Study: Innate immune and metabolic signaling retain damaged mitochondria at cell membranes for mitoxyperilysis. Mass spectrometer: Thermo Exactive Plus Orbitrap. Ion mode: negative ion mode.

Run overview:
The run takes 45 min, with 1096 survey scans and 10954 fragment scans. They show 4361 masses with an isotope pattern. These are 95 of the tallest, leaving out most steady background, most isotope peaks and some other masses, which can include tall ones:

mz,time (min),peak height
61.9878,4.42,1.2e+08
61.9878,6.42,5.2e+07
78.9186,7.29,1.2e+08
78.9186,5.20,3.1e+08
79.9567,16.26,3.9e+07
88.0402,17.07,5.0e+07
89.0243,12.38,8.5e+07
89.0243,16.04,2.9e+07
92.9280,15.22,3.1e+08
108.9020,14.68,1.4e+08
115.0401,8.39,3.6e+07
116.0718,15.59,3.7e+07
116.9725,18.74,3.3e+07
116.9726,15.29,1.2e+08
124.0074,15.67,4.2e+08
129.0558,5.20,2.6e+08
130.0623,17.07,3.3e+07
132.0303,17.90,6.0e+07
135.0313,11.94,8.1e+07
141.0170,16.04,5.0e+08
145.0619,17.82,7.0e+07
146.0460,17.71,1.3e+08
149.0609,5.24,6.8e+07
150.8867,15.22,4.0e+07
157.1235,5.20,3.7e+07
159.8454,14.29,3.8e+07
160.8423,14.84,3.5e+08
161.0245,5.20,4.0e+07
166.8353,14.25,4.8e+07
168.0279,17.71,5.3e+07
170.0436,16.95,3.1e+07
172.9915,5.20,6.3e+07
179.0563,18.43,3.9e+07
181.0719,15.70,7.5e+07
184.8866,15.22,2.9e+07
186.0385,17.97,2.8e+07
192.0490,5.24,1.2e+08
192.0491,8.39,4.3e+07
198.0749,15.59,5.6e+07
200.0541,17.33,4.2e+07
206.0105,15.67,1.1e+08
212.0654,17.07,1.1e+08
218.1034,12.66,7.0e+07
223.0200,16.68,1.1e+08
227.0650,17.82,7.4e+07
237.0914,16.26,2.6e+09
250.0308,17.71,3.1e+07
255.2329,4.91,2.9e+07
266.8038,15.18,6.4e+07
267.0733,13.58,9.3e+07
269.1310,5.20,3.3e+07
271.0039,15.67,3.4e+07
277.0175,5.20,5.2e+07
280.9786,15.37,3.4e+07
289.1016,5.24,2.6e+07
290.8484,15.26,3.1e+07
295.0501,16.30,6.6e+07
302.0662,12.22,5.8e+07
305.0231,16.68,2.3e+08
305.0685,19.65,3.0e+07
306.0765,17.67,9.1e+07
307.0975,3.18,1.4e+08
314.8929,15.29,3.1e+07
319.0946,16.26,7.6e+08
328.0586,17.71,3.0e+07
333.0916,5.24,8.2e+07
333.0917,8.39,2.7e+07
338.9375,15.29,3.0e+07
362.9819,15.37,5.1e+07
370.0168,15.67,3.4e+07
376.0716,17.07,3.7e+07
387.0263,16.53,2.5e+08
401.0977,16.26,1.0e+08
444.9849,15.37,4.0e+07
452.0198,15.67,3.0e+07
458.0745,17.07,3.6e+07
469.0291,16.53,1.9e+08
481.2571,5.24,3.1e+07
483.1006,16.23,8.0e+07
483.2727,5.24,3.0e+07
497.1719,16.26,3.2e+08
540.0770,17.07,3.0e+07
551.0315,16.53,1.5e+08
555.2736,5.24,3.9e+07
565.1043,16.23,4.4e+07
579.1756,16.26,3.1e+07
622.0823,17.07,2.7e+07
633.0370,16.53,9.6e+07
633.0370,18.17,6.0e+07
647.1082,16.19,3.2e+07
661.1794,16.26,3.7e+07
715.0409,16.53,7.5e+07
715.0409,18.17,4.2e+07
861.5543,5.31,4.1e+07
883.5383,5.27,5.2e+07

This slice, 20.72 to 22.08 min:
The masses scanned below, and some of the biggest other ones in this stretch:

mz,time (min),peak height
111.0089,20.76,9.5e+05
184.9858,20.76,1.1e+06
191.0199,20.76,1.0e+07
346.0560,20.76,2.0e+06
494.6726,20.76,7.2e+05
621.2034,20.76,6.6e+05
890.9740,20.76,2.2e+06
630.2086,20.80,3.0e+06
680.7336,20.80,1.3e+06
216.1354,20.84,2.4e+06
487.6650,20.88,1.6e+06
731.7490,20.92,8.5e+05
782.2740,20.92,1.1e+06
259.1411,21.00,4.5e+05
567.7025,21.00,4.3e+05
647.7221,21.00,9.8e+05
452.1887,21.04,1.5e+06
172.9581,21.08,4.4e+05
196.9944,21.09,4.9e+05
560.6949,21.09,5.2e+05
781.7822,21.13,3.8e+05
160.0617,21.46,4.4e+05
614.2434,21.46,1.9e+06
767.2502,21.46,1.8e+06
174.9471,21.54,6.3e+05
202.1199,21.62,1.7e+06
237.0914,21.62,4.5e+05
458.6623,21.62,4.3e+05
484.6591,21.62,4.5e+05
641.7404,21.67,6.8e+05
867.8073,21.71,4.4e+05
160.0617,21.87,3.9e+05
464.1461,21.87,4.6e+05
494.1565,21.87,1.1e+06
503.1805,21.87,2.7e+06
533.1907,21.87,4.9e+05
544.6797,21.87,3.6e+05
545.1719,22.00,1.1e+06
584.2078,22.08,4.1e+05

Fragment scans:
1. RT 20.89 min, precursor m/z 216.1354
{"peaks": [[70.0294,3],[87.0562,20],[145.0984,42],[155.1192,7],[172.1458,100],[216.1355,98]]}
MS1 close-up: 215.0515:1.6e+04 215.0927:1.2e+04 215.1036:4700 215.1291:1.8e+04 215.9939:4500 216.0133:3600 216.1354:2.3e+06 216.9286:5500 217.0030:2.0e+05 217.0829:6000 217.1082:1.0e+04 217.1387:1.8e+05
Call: [M-H]- of C9H19N3O3; probably Ala-Lys, CC(N)C(=O)NC(CCCCN)C(=O)O or a near isomer. (p = 0.77). Likely class: Carboxylic acids and derivatives.
Peak assignments:
m/z 87.0562 C3H7N2O-
m/z 145.0984 C6H13N2O2-
m/z 155.1192 C8H15N2O-
m/z 172.1458 C8H18N3O-
m/z 216.1355 C9H18N3O3- (precursor)

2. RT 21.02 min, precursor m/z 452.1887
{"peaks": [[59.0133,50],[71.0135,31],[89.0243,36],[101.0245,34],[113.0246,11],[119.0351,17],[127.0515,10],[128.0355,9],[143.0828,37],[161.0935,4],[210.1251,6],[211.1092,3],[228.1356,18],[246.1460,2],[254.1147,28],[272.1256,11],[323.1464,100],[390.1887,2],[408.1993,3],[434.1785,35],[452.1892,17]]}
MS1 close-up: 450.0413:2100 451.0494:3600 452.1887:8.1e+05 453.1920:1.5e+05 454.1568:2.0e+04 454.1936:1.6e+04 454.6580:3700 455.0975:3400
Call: Ion C17H30N3O11-, likely [M-H]- of C17H31N3O11; structure open. (p = 1.00).
Peak assignments:
m/z 59.0133 C2H3O2-
m/z 71.0135 C3H3O2-
m/z 89.0243 C3H5O3-
m/z 101.0245 C4H5O3-
m/z 113.0246 C5H5O3-
m/z 119.0351 C4H7O4-
m/z 127.0515 C5H7N2O2-
m/z 128.0355 C5H6NO3-
m/z 143.0828 C6H11N2O2-
m/z 210.1251 C10H16N3O2-
m/z 228.1356 C10H18N3O3-
m/z 254.1147 C11H16N3O4-
m/z 272.1256 C11H18N3O5-
m/z 323.1464 C12H23N2O8-
m/z 434.1785 C17H28N3O10-
m/z 452.1892 C17H30N3O11- (precursor)

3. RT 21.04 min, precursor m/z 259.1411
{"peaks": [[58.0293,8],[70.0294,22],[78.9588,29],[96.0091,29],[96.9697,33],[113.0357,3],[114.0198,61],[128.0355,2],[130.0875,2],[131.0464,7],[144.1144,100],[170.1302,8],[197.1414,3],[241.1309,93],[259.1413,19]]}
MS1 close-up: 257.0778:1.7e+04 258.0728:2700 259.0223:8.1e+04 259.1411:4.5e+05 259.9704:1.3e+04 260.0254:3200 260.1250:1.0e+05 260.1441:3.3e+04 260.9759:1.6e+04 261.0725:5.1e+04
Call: The ion is C10H19N4O4-. (p = 0.99). Likely class: Carboxylic acids and derivatives.
Peak assignments:
m/z 58.0293 C2H4NO-
m/z 70.0294 C3H4NO-
m/z 96.0091 C4H2NO2-
m/z 114.0198 C4H4NO3-
m/z 131.0464 C4H7N2O3-
m/z 144.1144 C6H14N3O-
m/z 170.1302 C8H16N3O-
m/z 241.1309 C10H17N4O3-
m/z 259.1413 C10H19N4O4- (precursor)

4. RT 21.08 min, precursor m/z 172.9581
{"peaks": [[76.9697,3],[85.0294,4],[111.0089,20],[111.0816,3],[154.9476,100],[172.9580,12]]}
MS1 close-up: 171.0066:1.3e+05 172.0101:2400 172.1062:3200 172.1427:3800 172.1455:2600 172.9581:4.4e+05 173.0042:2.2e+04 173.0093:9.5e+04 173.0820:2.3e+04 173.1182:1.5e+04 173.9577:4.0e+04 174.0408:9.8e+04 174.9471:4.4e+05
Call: Likely inorganic or metal-containing ion. (p = 0.80)

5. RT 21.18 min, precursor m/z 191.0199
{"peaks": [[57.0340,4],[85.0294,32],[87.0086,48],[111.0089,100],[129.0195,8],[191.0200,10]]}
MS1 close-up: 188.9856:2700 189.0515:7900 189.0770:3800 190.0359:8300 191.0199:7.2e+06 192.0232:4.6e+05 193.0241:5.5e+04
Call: Citric acid, C6H8O7, [M-H]-, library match (level 2). SMILES O=C(O)CC(O)(CC(=O)O)C(=O)O. Compound class: Organic acids and derivatives > Carboxylic acids and derivatives.
Peak assignments:
m/z 57.0340 C3H5O-
m/z 85.0294 C4H5O2-
m/z 87.0086 C3H3O3-
m/z 111.0089 C5H3O3-
m/z 129.0195 C5H5O4-
m/z 191.0200 C6H7O7- (precursor)

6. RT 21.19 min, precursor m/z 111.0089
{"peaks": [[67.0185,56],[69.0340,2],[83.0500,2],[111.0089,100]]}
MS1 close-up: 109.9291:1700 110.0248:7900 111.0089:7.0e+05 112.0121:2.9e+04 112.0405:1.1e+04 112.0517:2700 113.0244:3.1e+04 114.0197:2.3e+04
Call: Elutes with scan 5, which has this ion among its fragments, so it may be a piece broken off in the ion source. Without that clue: Ion C5H3O3-, likely [M-H]- of C5H4O3; structure open. (p = 0.94).
Chance of each structure for C5H4O3 [M-H]-:
3-Furoic acid, O=C(O)c1ccoc1 (34%)
2-Furoic acid, O=C(O)c1ccco1 (9%)
5-oxo-2H-furan-3-carbaldehyde, O=CC1=CC(=O)OC1 (4%)
Itaconic anhydride, C=C1CC(=O)OC1=O (4%)
not listed (49%)
Peak assignments:
m/z 67.0185 C4H3O-
m/z 111.0089 C5H3O3- (precursor)

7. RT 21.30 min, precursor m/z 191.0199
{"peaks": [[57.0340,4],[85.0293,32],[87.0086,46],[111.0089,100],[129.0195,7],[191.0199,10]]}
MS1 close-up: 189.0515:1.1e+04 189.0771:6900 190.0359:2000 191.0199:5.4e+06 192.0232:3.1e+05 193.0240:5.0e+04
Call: C6H8O7, seen as [M-H]-. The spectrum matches Citric acid, O=C(O)CC(O)(CC(=O)O)C(=O)O (MSI level 2). Compound class: Organic acids and derivatives > Carboxylic acids and derivatives.
Peak assignments:
m/z 57.0340 C3H5O-
m/z 85.0293 C4H5O2-
m/z 87.0086 C3H3O3-
m/z 111.0089 C5H3O3-
m/z 129.0195 C5H5O4-
m/z 191.0199 C6H7O7- (precursor)

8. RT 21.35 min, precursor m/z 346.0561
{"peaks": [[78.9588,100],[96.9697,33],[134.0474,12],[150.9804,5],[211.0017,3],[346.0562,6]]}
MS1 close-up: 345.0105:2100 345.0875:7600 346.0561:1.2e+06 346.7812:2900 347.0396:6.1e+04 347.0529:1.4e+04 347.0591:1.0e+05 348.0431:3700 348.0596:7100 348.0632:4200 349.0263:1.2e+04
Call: Level 2: adenosine 5'-monophosphate | C10H14N5O7P | [M-H]- | Nc1ncnc2c1ncn2C1OC(COP(=O)(O)O)C(O)C1O The isomer 2'-Deoxyguanosine 5'-monophosphate (Nc1nc(=O)c2ncn(C3CC(O)C(COP(=O)(O)O)O3)c2[nH]1) fits about as well.
Peak assignments:
m/z 78.9588 O3P-
m/z 96.9697 H2O4P-
m/z 134.0474 C5H4N5-
m/z 150.9804 C3H4O5P-
m/z 211.0017 C5H8O7P-
m/z 346.0562 C10H13N5O7P- (precursor)

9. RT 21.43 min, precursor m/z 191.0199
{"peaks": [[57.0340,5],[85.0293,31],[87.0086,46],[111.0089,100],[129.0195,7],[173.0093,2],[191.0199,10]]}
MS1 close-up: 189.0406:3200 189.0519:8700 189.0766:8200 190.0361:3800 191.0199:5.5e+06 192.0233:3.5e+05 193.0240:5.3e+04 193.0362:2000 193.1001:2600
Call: Neutral formula C6H8O7 ([M-H]-); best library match Citric acid, SMILES O=C(O)CC(O)(CC(=O)O)C(=O)O.
Peak assignments:
m/z 57.0340 C3H5O-
m/z 85.0293 C4H5O2-
m/z 87.0086 C3H3O3-
m/z 111.0089 C5H3O3-
m/z 129.0195 C5H5O4-
m/z 173.0093 C6H5O6-
m/z 191.0199 C6H7O7- (precursor)

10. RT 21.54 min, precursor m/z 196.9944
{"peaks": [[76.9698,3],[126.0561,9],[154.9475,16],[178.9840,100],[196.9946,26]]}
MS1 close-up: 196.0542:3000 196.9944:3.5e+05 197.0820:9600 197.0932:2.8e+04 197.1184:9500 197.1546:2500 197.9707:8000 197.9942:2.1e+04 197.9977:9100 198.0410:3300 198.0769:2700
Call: Neutral losses: H2O to 178.9840, C3H6 to 154.9475. Ranked ion formulas (unconfirmed): C7H8Cl2FO- 0.58; C5H9O4S2- 0.41. If right, neutral C7H9Cl2FO, [M-H]-. If C7H8Cl2FO-: assigned product ions: 178.9840 C7H6Cl2F-, 154.9475 C4H2Cl2FO-.

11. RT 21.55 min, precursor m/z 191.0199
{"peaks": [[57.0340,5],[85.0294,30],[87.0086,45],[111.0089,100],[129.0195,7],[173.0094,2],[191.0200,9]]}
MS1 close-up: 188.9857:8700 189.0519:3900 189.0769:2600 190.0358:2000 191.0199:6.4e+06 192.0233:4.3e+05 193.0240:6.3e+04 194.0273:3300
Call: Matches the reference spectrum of Citric acid. Formula C6H8O7, ion [M-H]-, structure OC(=O)C(O)(CC(=O)O)CC(=O)O.
Peak assignments:
m/z 57.0340 C3H5O-
m/z 85.0294 C4H5O2-
m/z 87.0086 C3H3O3-
m/z 111.0089 C5H3O3-
m/z 129.0195 C5H5O4-
m/z 173.0094 C6H5O6-
m/z 191.0200 C6H7O7- (precursor)

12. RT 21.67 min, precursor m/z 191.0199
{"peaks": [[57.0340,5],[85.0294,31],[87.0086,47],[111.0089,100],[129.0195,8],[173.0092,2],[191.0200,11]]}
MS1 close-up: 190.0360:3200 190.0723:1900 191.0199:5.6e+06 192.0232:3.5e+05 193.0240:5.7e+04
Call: Level 2: Citric acid | C6H8O7 | [M-H]- | O=C(O)CC(O)(CC(=O)O)C(=O)O.
Peak assignments:
m/z 57.0340 C3H5O-
m/z 85.0294 C4H5O2-
m/z 87.0086 C3H3O3-
m/z 111.0089 C5H3O3-
m/z 129.0195 C5H5O4-
m/z 173.0092 C6H5O6-
m/z 191.0200 C6H7O7- (precursor)

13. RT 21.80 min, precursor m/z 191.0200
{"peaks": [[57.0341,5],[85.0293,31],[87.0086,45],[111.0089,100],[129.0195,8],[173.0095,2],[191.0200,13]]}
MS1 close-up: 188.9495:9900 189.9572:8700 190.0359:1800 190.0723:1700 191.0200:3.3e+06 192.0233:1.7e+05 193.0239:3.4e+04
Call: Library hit: Citric acid; C6H8O7; [M-H]-; C(O)(CC(=O)O)(CC(=O)O)C(=O)O.
Peak assignments:
m/z 57.0341 C3H5O-
m/z 85.0293 C4H5O2-
m/z 87.0086 C3H3O3-
m/z 111.0089 C5H3O3-
m/z 129.0195 C5H5O4-
m/z 173.0095 C6H5O6-
m/z 191.0200 C6H7O7- (precursor)

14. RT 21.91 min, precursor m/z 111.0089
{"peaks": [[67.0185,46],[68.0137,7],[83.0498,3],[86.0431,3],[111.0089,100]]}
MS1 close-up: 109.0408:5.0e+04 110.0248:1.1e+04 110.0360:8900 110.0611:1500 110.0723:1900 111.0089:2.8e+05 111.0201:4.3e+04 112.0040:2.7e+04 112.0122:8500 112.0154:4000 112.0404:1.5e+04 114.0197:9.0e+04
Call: This mass peaks at the same time as that of scan 5, which has this ion among its fragments, so it may be a piece broken off in the ion source. From this scan alone: Ion C5H3O3-, likely [M-H]- of C5H4O3; structure open. (p = 0.96).
Chance of each structure for C5H4O3 [M-H]-:
3-Furoic acid, O=C(O)c1ccoc1 (14%)
2-Furoic acid, O=C(O)c1ccco1 (8%)
5-oxo-2H-furan-3-carbaldehyde, O=CC1=CC(=O)OC1 (5%)
Itaconic anhydride, C=C1CC(=O)OC1=O (4%)
not listed (69%)
Peak assignments:
m/z 67.0185 C4H3O-
m/z 111.0089 C5H3O3- (precursor)

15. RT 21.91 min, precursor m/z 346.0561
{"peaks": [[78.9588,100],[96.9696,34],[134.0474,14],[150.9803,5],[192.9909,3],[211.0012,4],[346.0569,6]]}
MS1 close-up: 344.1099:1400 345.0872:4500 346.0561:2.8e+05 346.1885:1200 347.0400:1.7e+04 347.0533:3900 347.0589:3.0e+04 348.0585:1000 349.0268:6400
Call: [M-H]- of C10H14N5O7P, probably adenosine 5'-monophosphate, Nc1ncnc2c1ncn2C1OC(COP(=O)(O)O)C(O)C1O. (p = 0.70). Likely class: Purine nucleotides.
Chance of each structure for C10H14N5O7P [M-H]-:
adenosine 5'-monophosphate, Nc1ncnc2c1ncn2C1OC(COP(=O)(O)O)C(O)C1O (70%)
not listed (30%)
Peak assignments:
m/z 78.9588 O3P- metaphosphate
m/z 96.9696 H2O4P- dihydrogen phosphate
m/z 134.0474 C5H4N5- deprotonated adenine
m/z 150.9803 C3H4O5P-
m/z 211.0012 C5H8O7P-
m/z 346.0569 C10H13N5O7P- (precursor)

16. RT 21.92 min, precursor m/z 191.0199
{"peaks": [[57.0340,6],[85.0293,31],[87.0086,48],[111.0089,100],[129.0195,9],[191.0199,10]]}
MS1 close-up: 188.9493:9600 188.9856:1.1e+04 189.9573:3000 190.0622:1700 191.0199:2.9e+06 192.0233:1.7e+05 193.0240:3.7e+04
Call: Putatively Citric acid (C6H8O7, [M-H]-): O=C(O)CC(O)(CC(=O)O)C(=O)O.
Peak assignments:
m/z 57.0340 C3H5O-
m/z 85.0293 C4H5O2-
m/z 87.0086 C3H3O3-
m/z 111.0089 C5H3O3-
m/z 129.0195 C5H5O4-
m/z 191.0199 C6H7O7- (precursor)

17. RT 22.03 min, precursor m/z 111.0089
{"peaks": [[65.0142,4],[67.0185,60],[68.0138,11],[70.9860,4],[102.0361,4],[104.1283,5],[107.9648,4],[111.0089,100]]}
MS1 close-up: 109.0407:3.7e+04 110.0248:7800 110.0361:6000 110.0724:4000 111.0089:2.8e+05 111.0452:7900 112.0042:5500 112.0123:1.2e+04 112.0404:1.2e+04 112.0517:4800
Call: This mass peaks at the same time as that of scan 5, whose fragments include this mass, so it may be a piece broken off in the ion source. Going by this scan only: Ion C5H3O3-, likely [M-H]- of C5H4O3; structure open. (p = 0.97).
Chance of each structure for C5H4O3 [M-H]-:
3-Furoic acid, O=C(O)c1ccoc1 (33%)
2-Furoic acid, O=C(O)c1ccco1 (8%)
5-oxo-2H-furan-3-carbaldehyde, O=CC1=CC(=O)OC1 (5%)
not listed (54%)
Peak assignments:
m/z 67.0185 C4H3O-
m/z 111.0089 C5H3O3- (precursor)

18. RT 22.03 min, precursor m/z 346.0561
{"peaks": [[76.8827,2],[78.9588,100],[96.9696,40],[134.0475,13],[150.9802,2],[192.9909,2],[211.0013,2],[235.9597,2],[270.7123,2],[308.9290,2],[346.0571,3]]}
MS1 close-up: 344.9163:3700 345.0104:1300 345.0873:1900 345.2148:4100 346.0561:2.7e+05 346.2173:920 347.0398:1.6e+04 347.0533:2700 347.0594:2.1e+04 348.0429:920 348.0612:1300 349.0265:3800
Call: [M-H]- of adenosine 5'-monophosphate (C10H14N5O7P); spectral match. Nc1ncnc2c1ncn2C1OC(COP(=O)(O)O)C(O)C1O The spectrum does not separate it from 3'-AMP (Nc1ncnc2c1ncn2C1OC(CO)C(OP(=O)(O)O)C1O). Compound class: Purine nucleotides.
Peak assignments:
m/z 78.9588 O3P-
m/z 96.9696 H2O4P-
m/z 134.0475 C5H4N5-
m/z 150.9802 C3H4O5P-
m/z 192.9909 C5H6O6P-
m/z 211.0013 C5H8O7P-
m/z 346.0571 C10H13N5O7P- (precursor)

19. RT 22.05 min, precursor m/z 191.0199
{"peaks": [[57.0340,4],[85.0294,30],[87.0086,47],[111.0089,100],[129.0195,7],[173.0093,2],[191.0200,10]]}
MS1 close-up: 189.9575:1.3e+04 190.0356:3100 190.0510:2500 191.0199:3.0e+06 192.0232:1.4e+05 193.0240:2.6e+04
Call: Neutral formula C6H8O7 ([M-H]-); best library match Citric acid, SMILES C(=O)(O)CC(O)(CC(=O)O)C(=O)O.
Peak assignments:
m/z 57.0340 C3H5O-
m/z 85.0294 C4H5O2-
m/z 87.0086 C3H3O3-
m/z 111.0089 C5H3O3-
m/z 129.0195 C5H5O4-
m/z 173.0093 C6H5O6-
m/z 191.0200 C6H7O7- (precursor)

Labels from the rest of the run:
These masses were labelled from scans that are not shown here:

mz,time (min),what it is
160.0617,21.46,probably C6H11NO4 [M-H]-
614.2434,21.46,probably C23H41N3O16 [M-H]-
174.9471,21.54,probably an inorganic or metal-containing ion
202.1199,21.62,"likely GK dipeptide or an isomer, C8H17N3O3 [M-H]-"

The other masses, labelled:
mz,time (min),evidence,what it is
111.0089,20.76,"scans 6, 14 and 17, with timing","C5H3O3-, probably an in-source fragment of the molecule that gives 191.0199 (putatively Citric acid)"
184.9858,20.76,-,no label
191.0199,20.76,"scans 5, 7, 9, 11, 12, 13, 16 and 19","putatively Citric acid, C6H8O7 [M-H]-"
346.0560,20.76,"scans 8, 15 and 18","putatively adenosine 5'-monophosphate or an isomer, C10H14N5O7P [M-H]-"
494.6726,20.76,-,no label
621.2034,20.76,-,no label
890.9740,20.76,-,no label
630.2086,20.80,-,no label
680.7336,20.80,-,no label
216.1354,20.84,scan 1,"likely Ala-Lys or an isomer, C9H19N3O3 [M-H]-"
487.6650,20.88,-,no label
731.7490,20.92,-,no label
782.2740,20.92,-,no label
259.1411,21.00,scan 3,C10H19N4O4-
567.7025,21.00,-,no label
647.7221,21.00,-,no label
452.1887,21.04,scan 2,probably C17H31N3O11 [M-H]-
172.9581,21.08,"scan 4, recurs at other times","probably an inorganic or metal-containing ion (perhaps background, or a peak's tail)"
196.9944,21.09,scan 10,no label
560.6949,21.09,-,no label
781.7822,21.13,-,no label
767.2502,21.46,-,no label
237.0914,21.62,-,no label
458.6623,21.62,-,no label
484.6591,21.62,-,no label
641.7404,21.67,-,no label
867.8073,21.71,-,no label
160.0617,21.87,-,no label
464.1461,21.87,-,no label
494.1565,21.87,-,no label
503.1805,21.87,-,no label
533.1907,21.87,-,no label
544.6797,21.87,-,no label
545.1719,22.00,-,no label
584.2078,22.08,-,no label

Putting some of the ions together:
- At 20.76 min, 2 masses probably come from one molecule, putatively Citric acid (C6H8O7): 191.0199 [M-H]- and 111.0089 fragment.